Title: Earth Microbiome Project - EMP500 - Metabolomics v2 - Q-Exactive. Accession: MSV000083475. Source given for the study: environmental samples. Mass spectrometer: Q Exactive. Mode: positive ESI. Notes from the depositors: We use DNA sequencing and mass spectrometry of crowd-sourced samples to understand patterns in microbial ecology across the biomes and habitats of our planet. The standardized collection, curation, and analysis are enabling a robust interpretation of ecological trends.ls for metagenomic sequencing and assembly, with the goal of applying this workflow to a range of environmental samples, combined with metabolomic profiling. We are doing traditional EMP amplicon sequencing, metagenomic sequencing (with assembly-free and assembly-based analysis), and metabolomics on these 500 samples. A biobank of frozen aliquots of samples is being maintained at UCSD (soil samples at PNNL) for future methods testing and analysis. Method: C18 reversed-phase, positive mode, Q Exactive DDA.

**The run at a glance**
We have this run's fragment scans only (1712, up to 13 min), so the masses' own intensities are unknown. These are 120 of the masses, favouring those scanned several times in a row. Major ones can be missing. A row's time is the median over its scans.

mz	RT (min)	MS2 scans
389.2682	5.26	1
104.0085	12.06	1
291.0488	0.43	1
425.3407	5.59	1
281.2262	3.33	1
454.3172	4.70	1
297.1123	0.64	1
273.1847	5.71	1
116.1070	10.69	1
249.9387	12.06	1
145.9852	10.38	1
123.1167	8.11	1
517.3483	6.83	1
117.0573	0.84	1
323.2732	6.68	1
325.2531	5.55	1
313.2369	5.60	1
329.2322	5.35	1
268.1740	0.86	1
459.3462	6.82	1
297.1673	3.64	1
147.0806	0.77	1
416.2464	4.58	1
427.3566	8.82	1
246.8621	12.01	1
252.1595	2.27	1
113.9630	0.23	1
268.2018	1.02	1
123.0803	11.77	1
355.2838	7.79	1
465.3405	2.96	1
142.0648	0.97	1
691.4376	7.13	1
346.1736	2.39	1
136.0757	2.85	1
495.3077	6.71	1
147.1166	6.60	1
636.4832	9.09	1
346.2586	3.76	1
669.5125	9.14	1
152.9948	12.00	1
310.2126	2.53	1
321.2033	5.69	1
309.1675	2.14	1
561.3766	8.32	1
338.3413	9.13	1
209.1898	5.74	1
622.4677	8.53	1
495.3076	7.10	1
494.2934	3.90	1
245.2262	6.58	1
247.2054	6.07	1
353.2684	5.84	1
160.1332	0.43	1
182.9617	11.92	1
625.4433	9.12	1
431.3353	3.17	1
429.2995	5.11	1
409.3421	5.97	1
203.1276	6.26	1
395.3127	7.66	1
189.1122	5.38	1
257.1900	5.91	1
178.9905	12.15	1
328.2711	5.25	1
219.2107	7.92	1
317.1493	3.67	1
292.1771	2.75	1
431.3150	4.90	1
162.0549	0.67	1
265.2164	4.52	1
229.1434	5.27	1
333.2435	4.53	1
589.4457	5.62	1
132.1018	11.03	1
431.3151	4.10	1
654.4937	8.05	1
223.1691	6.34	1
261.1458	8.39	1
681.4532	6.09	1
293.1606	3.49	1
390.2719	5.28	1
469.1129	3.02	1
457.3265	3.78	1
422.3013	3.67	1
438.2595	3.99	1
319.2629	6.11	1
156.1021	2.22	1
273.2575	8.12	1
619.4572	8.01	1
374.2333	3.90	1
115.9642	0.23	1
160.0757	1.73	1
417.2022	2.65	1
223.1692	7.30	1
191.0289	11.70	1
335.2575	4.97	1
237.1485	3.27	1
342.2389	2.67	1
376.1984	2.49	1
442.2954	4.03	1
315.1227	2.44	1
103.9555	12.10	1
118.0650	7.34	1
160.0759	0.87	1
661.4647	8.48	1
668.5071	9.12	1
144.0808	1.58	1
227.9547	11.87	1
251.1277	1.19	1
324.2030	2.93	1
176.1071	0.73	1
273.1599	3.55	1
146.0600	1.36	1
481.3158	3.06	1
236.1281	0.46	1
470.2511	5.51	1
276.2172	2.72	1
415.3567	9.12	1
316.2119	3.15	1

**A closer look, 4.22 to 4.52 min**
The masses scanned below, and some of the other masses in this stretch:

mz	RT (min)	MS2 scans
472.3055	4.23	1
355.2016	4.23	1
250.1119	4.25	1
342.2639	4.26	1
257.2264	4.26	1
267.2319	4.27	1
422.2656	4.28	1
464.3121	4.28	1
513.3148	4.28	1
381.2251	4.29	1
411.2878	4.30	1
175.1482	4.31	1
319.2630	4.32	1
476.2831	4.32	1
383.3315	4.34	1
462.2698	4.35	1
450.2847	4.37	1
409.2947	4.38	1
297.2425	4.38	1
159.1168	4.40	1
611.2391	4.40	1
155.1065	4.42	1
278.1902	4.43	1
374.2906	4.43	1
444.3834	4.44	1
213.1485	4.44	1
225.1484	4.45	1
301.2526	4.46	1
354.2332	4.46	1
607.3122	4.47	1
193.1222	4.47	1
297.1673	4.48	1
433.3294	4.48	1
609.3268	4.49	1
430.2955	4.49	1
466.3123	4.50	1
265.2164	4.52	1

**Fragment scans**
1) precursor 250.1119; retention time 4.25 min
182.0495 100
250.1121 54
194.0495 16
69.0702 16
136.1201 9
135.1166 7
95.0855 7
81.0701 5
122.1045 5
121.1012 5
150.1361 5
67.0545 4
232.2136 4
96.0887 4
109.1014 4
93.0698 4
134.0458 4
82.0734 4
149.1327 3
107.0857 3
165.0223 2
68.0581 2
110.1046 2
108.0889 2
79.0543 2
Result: Ion formula C11H16N5S+; adduct and structure open.
Peak formulas, by exact mass:
250.1121 = precursor
194.0495 = C7H8N5S+ (C4H8 lost)
182.0495 = C6H8N5S+ (C5H8 lost)
95.0855 = C7H11+
81.0701 = C6H9+
69.0702 = C5H9+
67.0545 = C5H7+

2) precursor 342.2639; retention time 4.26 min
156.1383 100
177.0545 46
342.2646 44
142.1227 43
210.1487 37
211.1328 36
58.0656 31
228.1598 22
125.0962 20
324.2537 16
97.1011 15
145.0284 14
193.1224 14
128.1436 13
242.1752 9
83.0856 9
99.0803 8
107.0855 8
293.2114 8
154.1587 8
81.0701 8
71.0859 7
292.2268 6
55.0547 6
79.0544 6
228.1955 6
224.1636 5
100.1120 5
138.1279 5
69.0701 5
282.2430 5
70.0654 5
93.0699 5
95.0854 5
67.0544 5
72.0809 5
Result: Best ion formula, uncertain: C19H36NO4+.
Peak formulas, by exact mass:
342.2646 = precursor
324.2537 = C19H34NO3+ (H2O lost)
293.2114 = C18H29O3+
292.2268 = C18H30NO2+
282.2430 = C17H32NO2+ (C2H4O2 lost)
242.1752 = C13H24NO3+
228.1955 = C13H26NO2+
228.1598 = C12H22NO3+
224.1636 = C13H22NO2+
211.1328 = C12H19O3+
210.1487 = C12H20NO2+
156.1383 = C9H18NO+
154.1587 = C10H20N+
142.1227 = C8H16NO+
138.1279 = C9H16N+
128.1436 = C8H18N+
125.0962 = C8H13O+
107.0855 = C8H11+
100.1120 = C6H14N+
99.0803 = C6H11O+
97.1011 = C7H13+
95.0854 = C7H11+
93.0699 = C7H9+
83.0856 = C6H11+
81.0701 = C6H9+
79.0544 = C6H7+
72.0809 = C4H10N+
71.0859 = C5H11+
70.0654 = C4H8N+
69.0701 = C5H9+
67.0544 = C5H7+
58.0656 = C3H8N+
55.0547 = C4H7+

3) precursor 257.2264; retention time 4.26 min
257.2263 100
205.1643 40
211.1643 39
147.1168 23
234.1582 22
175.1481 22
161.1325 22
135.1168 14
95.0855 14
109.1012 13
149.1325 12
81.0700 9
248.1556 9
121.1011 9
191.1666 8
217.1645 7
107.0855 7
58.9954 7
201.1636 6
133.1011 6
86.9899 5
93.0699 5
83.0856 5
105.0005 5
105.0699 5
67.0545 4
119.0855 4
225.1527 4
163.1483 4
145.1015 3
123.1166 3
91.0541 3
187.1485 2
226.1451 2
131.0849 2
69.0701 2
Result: Ion C19H29+, likely [M+H-2H2O]+ of C19H32O2; structure open.
Candidates, with the chance of each:
Androstane-3,17-diol, CC12CCC3C(CCC4CC(O)CCC43C)C1CCC2O as [M+H-2H2O]+ 11%
Androstenol, CC12C=CCC1C1CCC3CC(O)CCC3(C)C1CC2 as [M+H-H2O]+ 8%
CC12CCC3C(CCC4CCC(O)CC43C)C1CCC2O as [M+H-2H2O]+ 6%
CC12CCCC=C1CCC1C2CCC2(C)C(O)CCC12 as [M+H-H2O]+ 5%
CC12CCCC1C1CCC3CC(O)CCC3(C)C1CC2O as [M+H-2H2O]+ 4%
something else 66%
Peak formulas, by exact mass:
257.2263 = precursor
201.1636 = C15H21+ (C4H8 lost)
187.1485 = C14H19+ (C5H10 lost)
175.1481 = C13H19+ (C6H10 lost)
163.1483 = C12H19+ (C7H10 lost)
161.1325 = C12H17+ (C7H12 lost)
149.1325 = C11H17+
145.1015 = C11H13+
131.0849 = C10H11+
123.1166 = C9H15+
119.0855 = C9H11+
109.1012 = C8H13+
107.0855 = C8H11+
105.0699 = C8H9+
95.0855 = C7H11+
93.0699 = C7H9+
91.0541 = C7H7+
83.0856 = C6H11+
81.0700 = C6H9+
69.0701 = C5H9+
67.0545 = C5H7+

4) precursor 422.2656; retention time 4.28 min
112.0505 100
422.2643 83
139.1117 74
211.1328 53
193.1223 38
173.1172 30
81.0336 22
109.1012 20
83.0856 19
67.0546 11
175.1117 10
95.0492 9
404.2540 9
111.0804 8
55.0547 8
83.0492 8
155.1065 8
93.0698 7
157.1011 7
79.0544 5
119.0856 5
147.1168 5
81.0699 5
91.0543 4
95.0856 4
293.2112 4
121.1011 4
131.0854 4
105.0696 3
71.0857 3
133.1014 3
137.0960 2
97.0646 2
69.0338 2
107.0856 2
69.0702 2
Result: Formula candidates: C22H36N3O5+, score 0.61. If right, neutral C22H35N3O5, [M+H]+. Assuming C22H36N3O5+: assigned product ions: 404.2540 C22H34N3O4+, 211.1328 C12H19O3+, 193.1223 C12H17O2+, 175.1117 C12H15O+, 173.1172 C9H17O3+, 157.1011 C12H13+, 155.1065 C9H15O2+, 139.1117 C9H15O+, 119.0856 C9H11+, 112.0505 C4H6N3O+, 111.0804 C7H11O+, 109.1012 C8H13+, 95.0492 C6H7O+, 93.0698 C7H9+, 91.0543 C7H7+, 83.0856 C6H11+, 83.0492 C5H7O+, 81.0699 C6H9+, 81.0336 C5H5O+, 79.0544 C6H7+, 67.0546 C5H7+, 55.0547 C4H7+. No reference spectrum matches.

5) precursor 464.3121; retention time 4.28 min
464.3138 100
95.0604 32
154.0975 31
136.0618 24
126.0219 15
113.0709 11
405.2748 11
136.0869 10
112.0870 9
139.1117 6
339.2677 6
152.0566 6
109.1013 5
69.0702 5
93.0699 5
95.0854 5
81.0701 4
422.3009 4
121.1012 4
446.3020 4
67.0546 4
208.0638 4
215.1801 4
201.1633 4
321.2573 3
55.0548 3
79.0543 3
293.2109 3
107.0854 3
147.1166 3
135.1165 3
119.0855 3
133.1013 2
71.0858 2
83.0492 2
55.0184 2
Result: Best ion formula, uncertain: C28H43NNaO3+. This ion alone may not settle the call.

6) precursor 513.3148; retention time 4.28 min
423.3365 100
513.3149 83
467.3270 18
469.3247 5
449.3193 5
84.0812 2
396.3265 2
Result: Formula candidates: C30H45N2O3S+, score 0.18. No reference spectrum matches.

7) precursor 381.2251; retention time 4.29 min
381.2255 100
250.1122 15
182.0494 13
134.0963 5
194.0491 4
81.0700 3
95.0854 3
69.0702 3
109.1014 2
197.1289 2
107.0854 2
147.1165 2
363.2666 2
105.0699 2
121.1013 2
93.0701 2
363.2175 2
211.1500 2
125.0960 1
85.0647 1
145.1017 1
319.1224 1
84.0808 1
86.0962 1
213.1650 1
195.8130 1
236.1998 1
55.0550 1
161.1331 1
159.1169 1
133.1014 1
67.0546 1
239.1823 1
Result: By mass alone: 159.1169 C12H15+, 134.0963 C9H12N+, 125.0960 C8H13O+, 109.1014 C8H13+, 107.0854 C8H11+, 105.0699 C8H9+, 95.0854 C7H11+, 93.0701 C7H9+, 86.0962 C5H12N+, 85.0647 C5H9O+, 84.0808 C5H10N+, 81.0700 C6H9+, 69.0702 C5H9+, 67.0546 C5H7+. No confident formula. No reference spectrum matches.

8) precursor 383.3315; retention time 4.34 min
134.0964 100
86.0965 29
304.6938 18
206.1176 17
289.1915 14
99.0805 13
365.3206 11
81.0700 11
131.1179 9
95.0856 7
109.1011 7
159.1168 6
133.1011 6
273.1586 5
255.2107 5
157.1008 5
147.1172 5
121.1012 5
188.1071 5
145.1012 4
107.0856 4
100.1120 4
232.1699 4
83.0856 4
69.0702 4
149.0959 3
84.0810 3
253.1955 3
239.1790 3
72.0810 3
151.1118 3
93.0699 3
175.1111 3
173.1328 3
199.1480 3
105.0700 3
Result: Losses from the precursor: H2O to 365.3206. By mass alone: 159.1168 C12H15+, 134.0964 C9H12N+, 131.1179 C6H15N2O+, 109.1011 C8H13+, 99.0805 C6H11O+, 95.0856 C7H11+, 86.0965 C5H12N+, 81.0700 C6H9+. Possible markers: 86.0965 (leucine or isoleucine immonium). No confident formula. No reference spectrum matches.

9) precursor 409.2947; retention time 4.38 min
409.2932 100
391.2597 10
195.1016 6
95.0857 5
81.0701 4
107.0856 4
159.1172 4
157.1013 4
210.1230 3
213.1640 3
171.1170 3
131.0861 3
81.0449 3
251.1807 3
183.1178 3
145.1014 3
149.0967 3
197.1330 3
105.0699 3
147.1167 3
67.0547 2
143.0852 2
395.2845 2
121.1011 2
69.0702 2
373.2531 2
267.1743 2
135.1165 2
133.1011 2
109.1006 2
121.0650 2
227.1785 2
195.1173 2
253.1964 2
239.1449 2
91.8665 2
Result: By mass alone: 171.1170 C13H15+, 159.1172 C12H15+, 157.1013 C12H13+, 145.1014 C11H13+, 143.0852 C11H11+, 121.0650 C8H9O+, 107.0856 C8H11+, 105.0699 C8H9+, 95.0857 C7H11+, 81.0701 C6H9+, 81.0449 C4H5N2+, 69.0702 C5H9+, 67.0547 C5H7+. No confident formula. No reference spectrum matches.

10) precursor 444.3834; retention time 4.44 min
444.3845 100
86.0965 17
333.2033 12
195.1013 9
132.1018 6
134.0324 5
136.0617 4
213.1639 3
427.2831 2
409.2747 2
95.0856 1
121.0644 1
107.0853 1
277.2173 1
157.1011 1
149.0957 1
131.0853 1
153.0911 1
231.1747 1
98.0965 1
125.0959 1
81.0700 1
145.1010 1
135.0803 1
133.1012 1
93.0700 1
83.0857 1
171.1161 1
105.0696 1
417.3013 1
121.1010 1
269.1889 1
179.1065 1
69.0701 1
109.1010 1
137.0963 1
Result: By mass alone: 157.1011 C12H13+, 153.0911 C9H13O2+, 149.0957 C10H13O+, 145.1010 C11H13+, 136.0617 C5H6N5+, 132.1018 C6H14NO2+, 131.0853 C10H11+, 125.0959 C8H13O+, 121.0644 C8H9O+, 107.0853 C8H11+, 98.0965 C6H12N+, 95.0856 C7H11+, 86.0965 C5H12N+, 81.0700 C6H9+. Possible markers: 136.0617 (protonated adenine), 86.0965 (leucine or isoleucine immonium). No confident formula. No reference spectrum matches.

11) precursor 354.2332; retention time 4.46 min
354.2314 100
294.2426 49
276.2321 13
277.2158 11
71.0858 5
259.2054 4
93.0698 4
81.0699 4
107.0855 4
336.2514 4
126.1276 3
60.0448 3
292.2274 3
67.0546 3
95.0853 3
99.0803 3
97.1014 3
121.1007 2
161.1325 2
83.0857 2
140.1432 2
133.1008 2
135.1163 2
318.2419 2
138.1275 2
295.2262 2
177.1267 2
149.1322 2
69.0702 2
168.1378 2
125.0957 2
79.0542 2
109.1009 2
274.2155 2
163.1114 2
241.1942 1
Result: By mass alone: 126.1276 C8H16N+, 107.0855 C8H11+, 99.0803 C6H11O+, 97.1014 C7H13+, 95.0853 C7H11+, 93.0698 C7H9+, 81.0699 C6H9+, 71.0858 C5H11+, 67.0546 C5H7+, 60.0448 C2H6NO+. No confident formula. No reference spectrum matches.

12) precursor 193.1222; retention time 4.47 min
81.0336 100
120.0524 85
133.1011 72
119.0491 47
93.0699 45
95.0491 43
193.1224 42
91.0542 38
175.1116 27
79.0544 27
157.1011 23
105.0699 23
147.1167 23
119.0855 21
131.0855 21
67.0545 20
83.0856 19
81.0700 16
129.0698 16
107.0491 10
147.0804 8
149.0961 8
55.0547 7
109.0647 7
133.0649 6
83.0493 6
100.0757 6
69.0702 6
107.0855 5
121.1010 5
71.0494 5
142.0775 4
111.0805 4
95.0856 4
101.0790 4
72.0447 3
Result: Ion formula C12H17O2+; adduct and structure open. May be an in-source fragment.
Peak formulas, by exact mass:
193.1224 = precursor
175.1116 = C12H15O+ (H2O lost)
157.1011 = C12H13+ (2 H2O lost)
149.0961 = C10H13O+ (C2H4O lost)
147.0804 = C10H11O+ (C2H6O lost)
133.0649 = C9H9O+ (C3H8O lost)
131.0855 = C10H11+ (C2H6O2 lost)
129.0698 = C10H9+
119.0855 = C9H11+ (C3H6O2 lost)
119.0491 = C8H7O+ (C4H10O lost)
111.0805 = C7H11O+ (C5H6O lost)
109.0647 = C7H9O+ (C5H8O lost)
107.0855 = C8H11+ (C4H6O2 lost)
107.0491 = C7H7O+ (C5H10O lost)
105.0699 = C8H9+ (C4H8O2 lost)
95.0856 = C7H11+ (C5H6O2 lost)
95.0491 = C6H7O+ (C6H10O lost)
93.0699 = C7H9+
91.0542 = C7H7+
83.0856 = C6H11+
83.0493 = C5H7O+
81.0700 = C6H9+
81.0336 = C5H5O+
79.0544 = C6H7+
71.0494 = C4H7O+
69.0702 = C5H9+
67.0545 = C5H7+
55.0547 = C4H7+

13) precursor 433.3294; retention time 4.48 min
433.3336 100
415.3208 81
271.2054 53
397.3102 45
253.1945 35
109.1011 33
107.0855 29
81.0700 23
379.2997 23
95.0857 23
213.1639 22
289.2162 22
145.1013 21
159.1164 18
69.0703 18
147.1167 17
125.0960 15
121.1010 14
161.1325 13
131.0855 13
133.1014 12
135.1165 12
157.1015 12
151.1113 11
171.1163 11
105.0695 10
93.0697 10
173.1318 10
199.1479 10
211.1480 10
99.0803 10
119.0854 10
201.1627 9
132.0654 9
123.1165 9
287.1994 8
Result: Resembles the [M+H]+ spectrum of cholestan-6-oxo-3,5-diol (LMST01010126) (CC(C)CCCC(C)C1CCC2C3CC(=O)C4(O)CC(O)CCC4(C)C3CCC12C, m/z 419.3520); the precursor differs by +O -H2. Formula C27H44O4, [M+H]+. Suggests CH2 oxidized to a carbonyl. The link is tentative.
Peak formulas, by exact mass:
433.3336 = precursor
415.3208 = C27H43O3+ (H2O lost)
397.3102 = C27H41O2+ (2 H2O lost)
379.2997 = C27H39O+ (3 H2O lost)
271.2054 = C19H27O+
211.1480 = C16H19+
199.1479 = C15H19+
173.1318 = C13H17+
171.1163 = C13H15+
161.1325 = C12H17+
159.1164 = C12H15+
157.1015 = C12H13+
145.1013 = C11H13+
131.0855 = C10H11+
125.0960 = C8H13O+
123.1165 = C9H15+
119.0854 = C9H11+
109.1011 = C8H13+
107.0855 = C8H11+
105.0695 = C8H9+
99.0803 = C6H11O+
95.0857 = C7H11+
93.0697 = C7H9+
81.0700 = C6H9+
69.0703 = C5H9+

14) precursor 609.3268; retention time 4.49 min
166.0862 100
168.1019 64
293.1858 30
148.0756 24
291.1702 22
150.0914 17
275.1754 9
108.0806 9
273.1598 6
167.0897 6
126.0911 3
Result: Ion formula C33H45N4O7+; adduct and structure open. Class: Tetrapyrroles and derivatives.
Peak formulas, by exact mass:
293.1858 = C16H25N2O3+
291.1702 = C16H23N2O3+
275.1754 = C16H23N2O2+
273.1598 = C16H21N2O2+
168.1019 = C9H14NO2+
166.0862 = C9H12NO2+
150.0914 = C9H12NO+
148.0756 = C9H10NO+
108.0806 = C7H10N+

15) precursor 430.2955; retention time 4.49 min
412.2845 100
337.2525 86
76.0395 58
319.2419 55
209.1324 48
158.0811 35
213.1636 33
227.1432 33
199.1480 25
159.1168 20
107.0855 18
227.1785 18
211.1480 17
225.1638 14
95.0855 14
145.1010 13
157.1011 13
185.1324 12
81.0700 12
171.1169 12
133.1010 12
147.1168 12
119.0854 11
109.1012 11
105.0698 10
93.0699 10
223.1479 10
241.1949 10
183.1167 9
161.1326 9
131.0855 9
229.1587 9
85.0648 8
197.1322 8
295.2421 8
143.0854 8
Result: Ion formula C26H40NO4+; adduct and structure open.
Peak formulas, by exact mass:
412.2845 = C26H38NO3+ (H2O lost)
337.2525 = C24H33O+ (C2H7NO3 lost)
319.2419 = C24H31+
295.2421 = C22H31+
241.1949 = C18H25+
229.1587 = C16H21O+
227.1785 = C17H23+
227.1432 = C16H19O+
225.1638 = C17H21+
223.1479 = C17H19+
213.1636 = C16H21+
211.1480 = C16H19+
209.1324 = C16H17+
199.1480 = C15H19+
197.1322 = C15H17+
185.1324 = C14H17+
183.1167 = C14H15+
171.1169 = C13H15+
161.1326 = C12H17+
159.1168 = C12H15+
158.0811 = C7H12NO3+
157.1011 = C12H13+
145.1010 = C11H13+
143.0854 = C11H11+
131.0855 = C10H11+
119.0854 = C9H11+
109.1012 = C8H13+
107.0855 = C8H11+
105.0698 = C8H9+
95.0855 = C7H11+
93.0699 = C7H9+
85.0648 = C5H9O+
81.0700 = C6H9+
76.0395 = C2H6NO2+

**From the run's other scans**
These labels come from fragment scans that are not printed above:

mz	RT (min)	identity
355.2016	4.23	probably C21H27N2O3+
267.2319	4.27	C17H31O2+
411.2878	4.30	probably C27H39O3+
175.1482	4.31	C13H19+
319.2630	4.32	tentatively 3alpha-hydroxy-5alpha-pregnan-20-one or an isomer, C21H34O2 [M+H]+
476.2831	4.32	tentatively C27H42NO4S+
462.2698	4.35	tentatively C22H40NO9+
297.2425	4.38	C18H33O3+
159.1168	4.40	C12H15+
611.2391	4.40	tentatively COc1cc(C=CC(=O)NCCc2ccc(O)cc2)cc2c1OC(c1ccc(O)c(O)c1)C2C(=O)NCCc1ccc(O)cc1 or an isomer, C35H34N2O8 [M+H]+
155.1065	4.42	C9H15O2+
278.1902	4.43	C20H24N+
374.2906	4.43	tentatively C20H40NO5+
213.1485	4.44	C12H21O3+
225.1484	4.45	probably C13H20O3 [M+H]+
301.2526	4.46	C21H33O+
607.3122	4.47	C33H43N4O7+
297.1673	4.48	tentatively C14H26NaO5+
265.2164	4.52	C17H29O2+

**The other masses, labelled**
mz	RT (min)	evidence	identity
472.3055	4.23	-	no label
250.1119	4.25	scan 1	C11H16N5S+
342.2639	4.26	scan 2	tentatively C19H36NO4+
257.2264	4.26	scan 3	probably C19H32O2 [M+H-2H2O]+
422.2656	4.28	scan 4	no label
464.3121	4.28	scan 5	tentatively C28H43NNaO3+
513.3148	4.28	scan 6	no label
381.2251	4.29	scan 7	no label
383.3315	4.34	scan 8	no label
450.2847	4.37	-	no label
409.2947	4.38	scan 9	no label
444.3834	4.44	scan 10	no label
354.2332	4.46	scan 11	no label
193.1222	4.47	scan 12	C12H17O2+
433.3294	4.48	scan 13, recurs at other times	probably C27H44O4 [M+H]+ (perhaps background, or a peak's tail)
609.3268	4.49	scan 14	C33H45N4O7+
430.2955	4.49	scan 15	C26H40NO4+
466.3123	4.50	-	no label